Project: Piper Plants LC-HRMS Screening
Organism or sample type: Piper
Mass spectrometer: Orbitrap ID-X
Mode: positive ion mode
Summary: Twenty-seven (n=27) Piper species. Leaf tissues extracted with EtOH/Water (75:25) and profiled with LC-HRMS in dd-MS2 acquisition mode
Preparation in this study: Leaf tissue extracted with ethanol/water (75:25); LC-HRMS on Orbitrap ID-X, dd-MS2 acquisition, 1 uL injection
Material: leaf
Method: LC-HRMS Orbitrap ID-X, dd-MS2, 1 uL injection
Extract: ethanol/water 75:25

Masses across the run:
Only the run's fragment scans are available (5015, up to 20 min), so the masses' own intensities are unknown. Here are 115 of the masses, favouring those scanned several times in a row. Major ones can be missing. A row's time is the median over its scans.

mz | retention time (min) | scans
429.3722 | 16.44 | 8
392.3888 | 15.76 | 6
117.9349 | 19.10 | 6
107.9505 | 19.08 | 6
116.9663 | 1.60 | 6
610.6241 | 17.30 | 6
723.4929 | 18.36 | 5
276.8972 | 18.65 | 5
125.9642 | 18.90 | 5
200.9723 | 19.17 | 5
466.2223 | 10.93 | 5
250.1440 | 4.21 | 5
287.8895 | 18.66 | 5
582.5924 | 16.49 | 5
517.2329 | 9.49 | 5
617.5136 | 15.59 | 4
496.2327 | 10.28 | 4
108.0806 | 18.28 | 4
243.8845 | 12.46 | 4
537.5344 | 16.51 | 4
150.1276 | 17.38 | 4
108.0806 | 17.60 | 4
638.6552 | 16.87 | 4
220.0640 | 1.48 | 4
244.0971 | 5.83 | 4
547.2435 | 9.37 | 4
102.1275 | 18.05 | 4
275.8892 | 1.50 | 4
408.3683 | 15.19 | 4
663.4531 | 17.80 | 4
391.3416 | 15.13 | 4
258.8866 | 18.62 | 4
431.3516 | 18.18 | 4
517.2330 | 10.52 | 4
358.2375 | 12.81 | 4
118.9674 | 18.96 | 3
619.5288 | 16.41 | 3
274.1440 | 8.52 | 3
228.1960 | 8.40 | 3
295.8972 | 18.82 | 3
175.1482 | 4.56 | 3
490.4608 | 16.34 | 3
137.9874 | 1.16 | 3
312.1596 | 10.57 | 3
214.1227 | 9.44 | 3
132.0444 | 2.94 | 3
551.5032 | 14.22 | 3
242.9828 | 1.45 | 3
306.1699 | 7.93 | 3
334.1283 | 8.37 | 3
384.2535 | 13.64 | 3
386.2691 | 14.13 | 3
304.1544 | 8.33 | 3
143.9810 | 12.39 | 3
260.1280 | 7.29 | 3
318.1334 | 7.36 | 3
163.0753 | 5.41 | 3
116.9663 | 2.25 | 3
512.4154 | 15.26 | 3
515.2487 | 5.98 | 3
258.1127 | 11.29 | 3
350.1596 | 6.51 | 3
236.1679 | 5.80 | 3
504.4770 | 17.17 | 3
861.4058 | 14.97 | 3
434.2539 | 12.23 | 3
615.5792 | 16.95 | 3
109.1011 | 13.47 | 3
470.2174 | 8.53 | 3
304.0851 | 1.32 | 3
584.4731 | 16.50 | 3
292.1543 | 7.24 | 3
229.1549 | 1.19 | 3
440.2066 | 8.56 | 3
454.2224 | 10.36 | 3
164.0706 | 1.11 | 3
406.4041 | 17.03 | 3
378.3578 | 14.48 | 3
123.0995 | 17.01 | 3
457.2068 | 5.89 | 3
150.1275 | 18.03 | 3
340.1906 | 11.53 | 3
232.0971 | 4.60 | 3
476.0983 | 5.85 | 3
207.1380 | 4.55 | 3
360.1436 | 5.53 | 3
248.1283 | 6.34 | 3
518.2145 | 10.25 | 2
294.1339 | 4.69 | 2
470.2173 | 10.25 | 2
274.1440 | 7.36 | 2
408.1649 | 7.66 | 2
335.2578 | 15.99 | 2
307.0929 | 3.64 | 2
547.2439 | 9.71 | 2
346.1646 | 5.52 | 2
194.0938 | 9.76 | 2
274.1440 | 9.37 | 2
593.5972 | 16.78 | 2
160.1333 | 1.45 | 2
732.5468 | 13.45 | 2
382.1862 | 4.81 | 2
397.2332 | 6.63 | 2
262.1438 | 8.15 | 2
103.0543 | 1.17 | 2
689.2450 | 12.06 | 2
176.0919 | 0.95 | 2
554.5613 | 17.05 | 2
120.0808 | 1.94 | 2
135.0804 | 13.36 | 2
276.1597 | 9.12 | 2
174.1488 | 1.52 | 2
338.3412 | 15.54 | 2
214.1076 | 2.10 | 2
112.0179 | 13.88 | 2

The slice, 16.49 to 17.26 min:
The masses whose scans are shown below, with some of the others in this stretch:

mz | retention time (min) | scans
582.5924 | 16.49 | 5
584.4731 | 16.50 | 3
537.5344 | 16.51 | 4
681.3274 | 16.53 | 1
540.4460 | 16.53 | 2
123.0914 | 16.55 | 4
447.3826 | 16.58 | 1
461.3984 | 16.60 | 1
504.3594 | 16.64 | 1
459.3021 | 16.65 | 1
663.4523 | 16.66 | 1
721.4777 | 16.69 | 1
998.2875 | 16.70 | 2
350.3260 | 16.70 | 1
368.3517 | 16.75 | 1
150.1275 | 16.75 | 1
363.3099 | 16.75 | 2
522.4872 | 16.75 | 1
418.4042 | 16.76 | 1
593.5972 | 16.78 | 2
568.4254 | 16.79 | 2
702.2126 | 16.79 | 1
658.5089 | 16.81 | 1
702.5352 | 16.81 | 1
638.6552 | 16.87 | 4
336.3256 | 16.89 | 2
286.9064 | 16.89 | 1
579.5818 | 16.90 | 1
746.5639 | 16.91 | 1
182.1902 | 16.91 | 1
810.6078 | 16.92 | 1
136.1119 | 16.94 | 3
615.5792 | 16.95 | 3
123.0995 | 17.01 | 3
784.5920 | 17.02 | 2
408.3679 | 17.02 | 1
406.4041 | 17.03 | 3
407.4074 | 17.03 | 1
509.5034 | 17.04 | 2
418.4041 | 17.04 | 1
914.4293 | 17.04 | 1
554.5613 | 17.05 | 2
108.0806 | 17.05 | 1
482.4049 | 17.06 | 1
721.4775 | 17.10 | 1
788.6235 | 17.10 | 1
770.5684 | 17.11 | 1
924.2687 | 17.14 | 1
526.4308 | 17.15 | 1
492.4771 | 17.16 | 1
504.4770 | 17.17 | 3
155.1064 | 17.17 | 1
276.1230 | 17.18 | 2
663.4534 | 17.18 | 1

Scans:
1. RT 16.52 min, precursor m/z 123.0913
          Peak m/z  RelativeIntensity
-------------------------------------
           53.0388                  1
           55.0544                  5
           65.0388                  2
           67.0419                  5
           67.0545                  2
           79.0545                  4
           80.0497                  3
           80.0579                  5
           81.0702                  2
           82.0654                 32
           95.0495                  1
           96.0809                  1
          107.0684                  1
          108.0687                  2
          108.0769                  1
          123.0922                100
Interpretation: C7H10N2, [M+H]+: 2,3,5-Trimethylpyrazine or an isomer (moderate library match). Cc1cnc(C)c(C)n1. Class: Diazines.
Peaks: 123.0922 C7H11N2+ precursor; 96.0809 C6H10N+; 82.0654 C5H8N+; 80.0497 C5H6N+; 55.0544 C4H7+; 53.0388 C4H5+

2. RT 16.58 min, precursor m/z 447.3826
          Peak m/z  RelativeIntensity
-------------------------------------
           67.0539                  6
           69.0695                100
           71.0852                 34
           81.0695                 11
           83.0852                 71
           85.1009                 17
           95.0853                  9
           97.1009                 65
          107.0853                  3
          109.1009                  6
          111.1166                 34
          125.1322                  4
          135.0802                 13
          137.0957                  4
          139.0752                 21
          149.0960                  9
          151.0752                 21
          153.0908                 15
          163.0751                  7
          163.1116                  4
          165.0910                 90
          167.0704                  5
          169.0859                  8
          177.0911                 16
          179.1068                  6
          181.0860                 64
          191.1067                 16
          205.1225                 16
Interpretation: Ion C29H51O3+, likely [M+H]+ of C29H50O3; structure open. Class: Prenol lipids.
Peaks: 205.1225 C13H17O2+; 191.1067 C12H15O2+; 181.0860 C10H13O3+; 179.1068 C11H15O2+; 177.0911 C11H13O2+; 169.0859 C9H13O3+; 167.0704 C9H11O3+; 165.0910 C10H13O2+; 163.1116 C11H15O+; 163.0751 C10H11O2+; 153.0908 C9H13O2+; 151.0752 C9H11O2+; 149.0960 C10H13O+; 139.0752 C8H11O2+; 135.0802 C9H11O+; 125.1322 C9H17+; 111.1166 C8H15+; 109.1009 C8H13+; 97.1009 C7H13+; 95.0853 C7H11+; 85.1009 C6H13+; 83.0852 C6H11+; 81.0695 C6H9+; 71.0852 C5H11+; 69.0695 C5H9+; 67.0539 C5H7+
Candidates for C29H50O3 [M+H]+, with the chance of each: Tocopherylquinone, CC1=C(C)C(=O)C(CCC(C)(O)CCCC(C)CCCC(C)CCCC(C)C)=C(C)C1=O, p=0.28; Cc1c(O)c(C)c2c(c1CO)OC(C)(CCCC(C)CCCC(C)CCCC(C)C)CC2, p=0.13; CC1=C(C)C2(O)OC(C)(CCCC(C)CCCC(C)CCCC(C)C)CCC2=C(C)C1=O, p=0.08; Cc1c(C)c2c(c(C)c1OO)CCC(C)(CCCC(C)CCCC(C)CCCC(C)C)O2, p=0.07; CC1=C(C)C2=C(CCC(C)(CCCC(C)CCCC(C)CCCC(C)C)O2)C(C)(O)C1=O, p=0.07; other, p=0.37

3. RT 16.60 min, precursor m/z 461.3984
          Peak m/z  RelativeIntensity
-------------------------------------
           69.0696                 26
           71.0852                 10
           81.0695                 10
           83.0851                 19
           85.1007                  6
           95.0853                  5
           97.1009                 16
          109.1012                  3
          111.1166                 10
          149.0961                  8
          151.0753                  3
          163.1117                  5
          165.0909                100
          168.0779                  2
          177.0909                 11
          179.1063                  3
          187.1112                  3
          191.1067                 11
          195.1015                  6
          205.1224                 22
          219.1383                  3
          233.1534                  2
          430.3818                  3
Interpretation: The ion is C30H53O3+. Class: Prenol lipids.
Peaks: 205.1224 C13H17O2+; 195.1015 C11H15O3+; 191.1067 C12H15O2+; 177.0909 C11H13O2+; 165.0909 C10H13O2+; 163.1117 C11H15O+; 149.0961 C10H13O+; 111.1166 C8H15+; 97.1009 C7H13+; 95.0853 C7H11+; 85.1007 C6H13+; 83.0851 C6H11+; 81.0695 C6H9+; 71.0852 C5H11+; 69.0696 C5H9+

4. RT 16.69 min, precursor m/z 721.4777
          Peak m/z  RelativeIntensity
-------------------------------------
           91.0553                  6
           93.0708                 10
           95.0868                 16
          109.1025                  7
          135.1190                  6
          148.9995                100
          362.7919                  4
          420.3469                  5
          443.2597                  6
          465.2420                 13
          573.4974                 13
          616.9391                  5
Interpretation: The ion is C39H71NaO8P+. Another ion of the same compound would help confirm this.

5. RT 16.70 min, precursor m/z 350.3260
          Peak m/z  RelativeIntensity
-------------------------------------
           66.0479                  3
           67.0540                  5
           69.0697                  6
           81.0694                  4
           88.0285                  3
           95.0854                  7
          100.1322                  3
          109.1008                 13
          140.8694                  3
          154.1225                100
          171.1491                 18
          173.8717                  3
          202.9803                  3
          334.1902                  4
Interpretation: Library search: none. No formula scored well. Fragments with one fitting formula: 109.1008 C8H13+, 95.0854 C7H11+, 69.0697 C5H9+, 67.0540 C5H7+.

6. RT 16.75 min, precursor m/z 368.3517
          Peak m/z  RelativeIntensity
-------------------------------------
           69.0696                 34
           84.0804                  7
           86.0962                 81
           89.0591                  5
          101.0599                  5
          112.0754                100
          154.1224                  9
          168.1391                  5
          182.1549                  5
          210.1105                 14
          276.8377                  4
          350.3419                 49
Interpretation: Ion C23H46NO2+, likely [M+H]+ of C23H45NO2; structure open. Class: Piperidines.
Peaks: 350.3419 C23H44NO+; 154.1224 C9H16NO+; 112.0754 C6H10NO+; 101.0599 C5H9O2+; 86.0962 C5H12N+; 84.0804 C5H10N+; 69.0696 C5H9+
Candidates for C23H45NO2 [M+H]+, with the chance of each: CCCCCCC(O)CCCCCCCCCCC(=O)N1CCCCC1 (in silico), p=0.12; CCCCCCCCCCCCCCCC(O)CC(=O)N1CCCCC1 (in silico), p=0.04; other, p=0.84

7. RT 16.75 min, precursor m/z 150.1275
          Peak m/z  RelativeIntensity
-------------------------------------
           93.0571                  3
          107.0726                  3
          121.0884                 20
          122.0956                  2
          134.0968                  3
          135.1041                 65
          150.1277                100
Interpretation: The ion is C10H16N+.
Peaks: 150.1277 C10H16N+ precursor; 135.1041 C9H13N+•; 134.0968 C9H12N+; 121.0884 C8H11N+•

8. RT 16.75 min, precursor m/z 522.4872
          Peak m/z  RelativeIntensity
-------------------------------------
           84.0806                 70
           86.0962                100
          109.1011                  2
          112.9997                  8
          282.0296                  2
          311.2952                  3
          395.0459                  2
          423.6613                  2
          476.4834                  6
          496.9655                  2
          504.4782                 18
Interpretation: Level 4: C33H63NO3 | [M+H]+.
Peaks: 504.4782 C33H62NO2+; 476.4834 C32H62NO+; 86.0962 C5H12N+; 84.0806 C5H10N+

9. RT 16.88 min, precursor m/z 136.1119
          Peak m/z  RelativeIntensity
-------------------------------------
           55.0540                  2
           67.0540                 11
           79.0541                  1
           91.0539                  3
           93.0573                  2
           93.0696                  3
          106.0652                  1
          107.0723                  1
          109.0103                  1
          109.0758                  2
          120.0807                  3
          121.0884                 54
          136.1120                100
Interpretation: The ion is C9H14N+.
Peaks: 136.1120 C9H14N+ precursor; 121.0884 C8H11N+•; 120.0807 C8H10N+; 93.0696 C7H9+; 91.0539 C7H7+; 67.0540 C5H7+

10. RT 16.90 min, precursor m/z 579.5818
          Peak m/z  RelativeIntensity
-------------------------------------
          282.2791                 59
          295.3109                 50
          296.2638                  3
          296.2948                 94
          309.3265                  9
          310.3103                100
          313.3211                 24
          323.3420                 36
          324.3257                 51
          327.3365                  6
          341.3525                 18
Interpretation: Ion C37H75N2O2+, likely [M+H]+ of C37H74N2O2; structure open. Class: Fatty Acyls.
Peaks: 341.3525 C21H45N2O+; 327.3365 C20H43N2O+; 324.3257 C21H42NO+; 323.3420 C21H43N2+; 313.3211 C19H41N2O+; 310.3103 C20H40NO+; 309.3265 C20H41N2+; 296.2948 C19H38NO+; 295.3109 C19H39N2+; 282.2791 C18H36NO+

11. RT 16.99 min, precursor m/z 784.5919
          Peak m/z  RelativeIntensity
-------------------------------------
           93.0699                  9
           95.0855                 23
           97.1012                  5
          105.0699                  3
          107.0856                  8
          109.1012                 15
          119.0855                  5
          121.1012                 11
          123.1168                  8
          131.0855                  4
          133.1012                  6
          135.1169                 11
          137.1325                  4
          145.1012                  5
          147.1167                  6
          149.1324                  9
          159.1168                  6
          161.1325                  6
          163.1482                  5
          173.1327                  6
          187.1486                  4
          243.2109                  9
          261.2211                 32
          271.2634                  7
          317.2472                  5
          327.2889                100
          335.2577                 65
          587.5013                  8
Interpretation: monogalactosyldiacylglycerol; MGDG 17:0_18:3; C44H78O10; [M+NH4]+.
Peaks: 587.5013 C38H67O4+; 335.2577 C21H35O3+; 327.2889 C20H39O3+; 317.2472 C21H33O2+; 271.2634 C17H35O2+; 261.2211 C18H29O+; 243.2109 C18H27+; 173.1327 C13H17+; 163.1482 C12H19+; 161.1325 C12H17+; 159.1168 C12H15+; 149.1324 C11H17+; 147.1167 C11H15+; 145.1012 C11H13+; 135.1169 C10H15+; 133.1012 C10H13+; 131.0855 C10H11+; 123.1168 C9H15+; 121.1012 C9H13+; 119.0855 C9H11+; 109.1012 C8H13+; 107.0856 C8H11+; 97.1012 C7H13+; 95.0855 C7H11+; 93.0699 C7H9+

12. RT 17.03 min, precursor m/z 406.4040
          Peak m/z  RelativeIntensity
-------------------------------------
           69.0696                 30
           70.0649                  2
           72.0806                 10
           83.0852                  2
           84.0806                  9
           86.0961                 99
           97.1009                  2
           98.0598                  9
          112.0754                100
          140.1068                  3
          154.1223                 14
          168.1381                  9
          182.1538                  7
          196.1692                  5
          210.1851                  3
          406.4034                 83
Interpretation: A weak lead: FA 22:1 amide of piperidine, C27H51NO, [M+H]+.
Peaks: 406.4034 C27H52NO+ precursor; 196.1692 C12H22NO+; 182.1538 C11H20NO+; 168.1381 C10H18NO+; 154.1223 C9H16NO+; 112.0754 C6H10NO+; 98.0598 C5H8NO+; 86.0961 C5H12N+; 84.0806 C5H10N+; 72.0806 C4H10N+; 69.0696 C5H9+

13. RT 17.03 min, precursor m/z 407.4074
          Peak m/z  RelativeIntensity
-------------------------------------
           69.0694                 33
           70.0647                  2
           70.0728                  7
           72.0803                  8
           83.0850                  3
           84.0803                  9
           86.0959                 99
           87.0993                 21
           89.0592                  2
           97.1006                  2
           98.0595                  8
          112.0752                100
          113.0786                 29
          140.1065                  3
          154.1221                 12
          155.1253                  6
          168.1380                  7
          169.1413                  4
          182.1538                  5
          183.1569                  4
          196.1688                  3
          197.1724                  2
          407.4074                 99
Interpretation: A weak lead: FA 22:1 amide of piperidine, C27H51NO, [M+H]+. The selected precursor is its M+1 isotope peak.

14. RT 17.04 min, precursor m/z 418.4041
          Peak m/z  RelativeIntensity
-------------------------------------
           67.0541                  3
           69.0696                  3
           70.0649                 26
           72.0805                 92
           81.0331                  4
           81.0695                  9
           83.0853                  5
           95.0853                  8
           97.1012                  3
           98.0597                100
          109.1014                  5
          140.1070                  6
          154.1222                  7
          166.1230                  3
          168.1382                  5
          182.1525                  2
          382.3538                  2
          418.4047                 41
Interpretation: A weak lead: FA 24:2 amide of pyrrolidine, C28H51NO, [M+H]+.
Peaks: 418.4047 C28H52NO+ precursor; 168.1382 C10H18NO+; 154.1222 C9H16NO+; 140.1070 C8H14NO+; 109.1014 C8H13+; 98.0597 C5H8NO+; 95.0853 C7H11+; 83.0853 C6H11+; 81.0695 C6H9+; 72.0805 C4H10N+; 70.0649 C4H8N+

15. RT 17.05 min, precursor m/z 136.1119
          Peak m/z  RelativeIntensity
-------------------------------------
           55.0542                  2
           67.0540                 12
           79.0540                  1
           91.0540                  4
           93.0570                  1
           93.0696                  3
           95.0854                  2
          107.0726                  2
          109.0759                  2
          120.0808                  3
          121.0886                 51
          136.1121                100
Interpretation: The ion is C9H14N+.
Peaks: 136.1121 C9H14N+ precursor; 121.0886 C8H11N+•; 120.0808 C8H10N+; 93.0696 C7H9+; 91.0540 C7H7+; 67.0540 C5H7+; 55.0542 C4H7+

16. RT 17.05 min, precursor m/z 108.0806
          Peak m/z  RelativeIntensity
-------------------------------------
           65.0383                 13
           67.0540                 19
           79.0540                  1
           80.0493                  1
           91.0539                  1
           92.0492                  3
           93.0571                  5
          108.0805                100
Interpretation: The ion is C7H10N+.
Peaks: 108.0805 C7H10N+ precursor; 93.0571 C6H7N+•; 92.0492 C6H6N+; 80.0493 C5H6N+; 79.0540 C6H7+; 67.0540 C5H7+; 65.0383 C5H5+

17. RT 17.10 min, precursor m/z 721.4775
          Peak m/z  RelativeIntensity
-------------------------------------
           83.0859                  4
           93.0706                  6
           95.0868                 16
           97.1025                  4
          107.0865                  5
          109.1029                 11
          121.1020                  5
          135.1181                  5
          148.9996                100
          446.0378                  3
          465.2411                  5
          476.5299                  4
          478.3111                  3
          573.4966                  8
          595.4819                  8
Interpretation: Ion formula probably C39H71NaO8P+. Another ion of the same compound would help confirm this.
Peaks: 93.0706 C7H9+

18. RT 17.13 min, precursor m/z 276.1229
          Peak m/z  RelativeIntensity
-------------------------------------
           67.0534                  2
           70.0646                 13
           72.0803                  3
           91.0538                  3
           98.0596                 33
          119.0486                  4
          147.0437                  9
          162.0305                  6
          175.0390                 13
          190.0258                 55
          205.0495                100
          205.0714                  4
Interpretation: Ion C15H18NO4+, likely [M+H]+ of C15H17NO4; structure open.
Peaks: 205.0495 C11H9O4+; 190.0258 C10H6O4+•; 175.0390 C10H7O3+; 147.0437 C9H7O2+; 98.0596 C5H8NO+; 70.0646 C4H8N+
Candidates for C15H17NO4 [M+H]+, with the chance of each: COc1cc2c(cc1C=CC(=O)N1CCCC1)OCO2, p=0.49; COc1cc(C=CC(=O)N2CCCC2)cc2c1OCO2, p=0.05; other, p=0.46

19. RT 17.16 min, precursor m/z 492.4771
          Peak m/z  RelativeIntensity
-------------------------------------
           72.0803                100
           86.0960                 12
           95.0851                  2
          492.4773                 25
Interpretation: Ion formula probably C32H62NO2+.
Peaks: 492.4773 C32H62NO2+ precursor; 86.0960 C5H12N+; 72.0803 C4H10N+
Candidates for C32H61NO2 [M+H]+, with the chance of each: CCCCCCCCCCCCCCCCCC(=O)OC1CC(C)(CC)NC2(CCCCC2)C1C, p=0.16; CCC=CCCCCCCCCC1(CCCCCCCCCCCC)OC2CC(N(C)C)CC2O1, p=0.05; other, p=0.79

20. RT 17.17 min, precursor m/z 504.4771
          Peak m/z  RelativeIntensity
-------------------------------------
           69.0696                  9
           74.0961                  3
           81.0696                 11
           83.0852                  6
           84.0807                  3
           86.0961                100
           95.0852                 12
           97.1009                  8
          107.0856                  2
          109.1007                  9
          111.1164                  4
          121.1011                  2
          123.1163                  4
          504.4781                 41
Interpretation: The ion is best explained as C33H62NO2+.
Peaks: 504.4781 C33H62NO2+ precursor; 123.1163 C9H15+; 111.1164 C8H15+; 109.1007 C8H13+; 97.1009 C7H13+; 95.0852 C7H11+; 86.0961 C5H12N+; 83.0852 C6H11+; 81.0696 C6H9+; 69.0696 C5H9+

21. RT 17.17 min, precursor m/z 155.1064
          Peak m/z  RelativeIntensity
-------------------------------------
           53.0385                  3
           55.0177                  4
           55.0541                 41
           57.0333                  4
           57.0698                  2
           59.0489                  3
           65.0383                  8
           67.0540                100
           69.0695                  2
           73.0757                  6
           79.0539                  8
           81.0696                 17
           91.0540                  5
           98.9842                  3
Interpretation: Ion C9H15O2+, likely [M+H]+ of C9H14O2; structure open.
Peaks: 91.0540 C7H7+; 81.0696 C6H9+; 79.0539 C6H7+; 67.0540 C5H7+; 65.0383 C5H5+; 57.0333 C3H5O+; 55.0541 C4H7+

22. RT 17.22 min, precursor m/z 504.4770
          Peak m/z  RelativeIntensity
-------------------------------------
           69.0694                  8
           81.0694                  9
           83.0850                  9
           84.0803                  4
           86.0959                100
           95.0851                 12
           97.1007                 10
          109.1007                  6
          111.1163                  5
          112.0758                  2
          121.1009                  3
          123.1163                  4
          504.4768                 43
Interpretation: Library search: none. Formula candidates: C33H62NO2+ 0.87. If C33H62NO2+: peaks explained: 111.1163 C8H15+, 109.1007 C8H13+, 97.1007 C7H13+, 95.0851 C7H11+, 86.0959 C5H12N+, 84.0803 C5H10N+, 83.0850 C6H11+, 81.0694 C6H9+, 69.0694 C5H9+.

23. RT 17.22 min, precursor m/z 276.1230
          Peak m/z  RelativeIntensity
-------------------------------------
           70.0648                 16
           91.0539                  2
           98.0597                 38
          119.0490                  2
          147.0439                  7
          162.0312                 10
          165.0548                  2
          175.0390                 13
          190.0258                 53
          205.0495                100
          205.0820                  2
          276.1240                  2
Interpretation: Ion C15H18NO4+, likely [M+H]+ of C15H17NO4; structure open.
Peaks: 276.1240 C15H18NO4+ precursor; 205.0495 C11H9O4+; 190.0258 C10H6O4+•; 175.0390 C10H7O3+; 147.0439 C9H7O2+; 98.0597 C5H8NO+; 70.0648 C4H8N+
Candidates for C15H17NO4 [M+H]+, with the chance of each: COc1cc2c(cc1C=CC(=O)N1CCCC1)OCO2, p=0.49; COc1cc(C=CC(=O)N2CCCC2)cc2c1OCO2, p=0.05; other, p=0.46

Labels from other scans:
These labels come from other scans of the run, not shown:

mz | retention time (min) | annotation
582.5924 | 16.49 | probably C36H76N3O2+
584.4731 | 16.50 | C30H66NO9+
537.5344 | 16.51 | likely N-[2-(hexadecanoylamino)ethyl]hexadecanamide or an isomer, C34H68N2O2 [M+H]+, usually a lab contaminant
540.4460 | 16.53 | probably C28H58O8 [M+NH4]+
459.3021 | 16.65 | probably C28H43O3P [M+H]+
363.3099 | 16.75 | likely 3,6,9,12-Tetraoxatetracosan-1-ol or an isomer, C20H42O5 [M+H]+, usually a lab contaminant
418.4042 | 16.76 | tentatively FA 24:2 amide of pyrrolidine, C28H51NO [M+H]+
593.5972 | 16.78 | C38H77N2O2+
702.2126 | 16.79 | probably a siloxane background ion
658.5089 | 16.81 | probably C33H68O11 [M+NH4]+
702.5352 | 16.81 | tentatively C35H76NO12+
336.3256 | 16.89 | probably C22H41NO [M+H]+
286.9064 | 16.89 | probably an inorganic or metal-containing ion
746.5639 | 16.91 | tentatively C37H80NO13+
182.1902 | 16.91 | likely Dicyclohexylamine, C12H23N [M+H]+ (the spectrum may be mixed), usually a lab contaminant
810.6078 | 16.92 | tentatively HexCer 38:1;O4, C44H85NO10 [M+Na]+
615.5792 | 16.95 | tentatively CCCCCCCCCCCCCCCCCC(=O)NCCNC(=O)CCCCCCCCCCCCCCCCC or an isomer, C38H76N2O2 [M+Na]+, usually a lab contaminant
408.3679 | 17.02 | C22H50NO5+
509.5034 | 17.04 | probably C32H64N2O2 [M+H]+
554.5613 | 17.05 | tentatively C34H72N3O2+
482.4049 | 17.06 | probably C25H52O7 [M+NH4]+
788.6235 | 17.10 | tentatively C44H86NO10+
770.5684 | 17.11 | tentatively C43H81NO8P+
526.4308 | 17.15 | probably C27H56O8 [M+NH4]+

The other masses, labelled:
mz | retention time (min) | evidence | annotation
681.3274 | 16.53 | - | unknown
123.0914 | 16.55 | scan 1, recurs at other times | tentatively 2,3,5-Trimethylpyrazine or an isomer, C7H10N2 [M+H]+ (perhaps background, or a peak's tail)
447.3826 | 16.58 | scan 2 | probably C29H50O3 [M+H]+
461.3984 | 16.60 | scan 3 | C30H53O3+
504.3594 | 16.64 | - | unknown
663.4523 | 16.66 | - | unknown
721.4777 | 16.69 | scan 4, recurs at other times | probably C39H71NaO8P+ (perhaps background, or a peak's tail)
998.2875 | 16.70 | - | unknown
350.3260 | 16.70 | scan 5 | unknown
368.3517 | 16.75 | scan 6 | probably C23H45NO2 [M+H]+
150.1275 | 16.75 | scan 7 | C10H16N+
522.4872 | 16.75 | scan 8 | probably C33H63NO3 [M+H]+
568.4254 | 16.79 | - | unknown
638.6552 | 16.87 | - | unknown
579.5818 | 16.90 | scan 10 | probably C37H74N2O2 [M+H]+
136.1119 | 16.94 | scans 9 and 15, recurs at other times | C9H14N+ (perhaps background, or a peak's tail)
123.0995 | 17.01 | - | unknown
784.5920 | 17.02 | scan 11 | MGDG 17:0_18:3, C44H78O10 [M+NH4]+
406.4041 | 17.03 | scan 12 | tentatively FA 22:1 amide of piperidine, C27H51NO [M+H]+
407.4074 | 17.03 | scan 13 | perhaps an isotope peak of C27H52NO+
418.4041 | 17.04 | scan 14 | tentatively FA 24:2 amide of pyrrolidine, C28H51NO [M+H]+
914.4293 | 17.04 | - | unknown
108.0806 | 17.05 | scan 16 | C7H10N+
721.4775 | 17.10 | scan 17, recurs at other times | tentatively C39H71NaO8P+ (perhaps background, or a peak's tail)
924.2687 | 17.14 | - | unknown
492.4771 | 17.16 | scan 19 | tentatively C32H62NO2+
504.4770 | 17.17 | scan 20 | C33H62NO2+
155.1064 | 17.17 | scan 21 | probably C9H14O2 [M+H]+
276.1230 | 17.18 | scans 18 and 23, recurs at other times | probably C15H17NO4 [M+H]+ (perhaps background, or a peak's tail)
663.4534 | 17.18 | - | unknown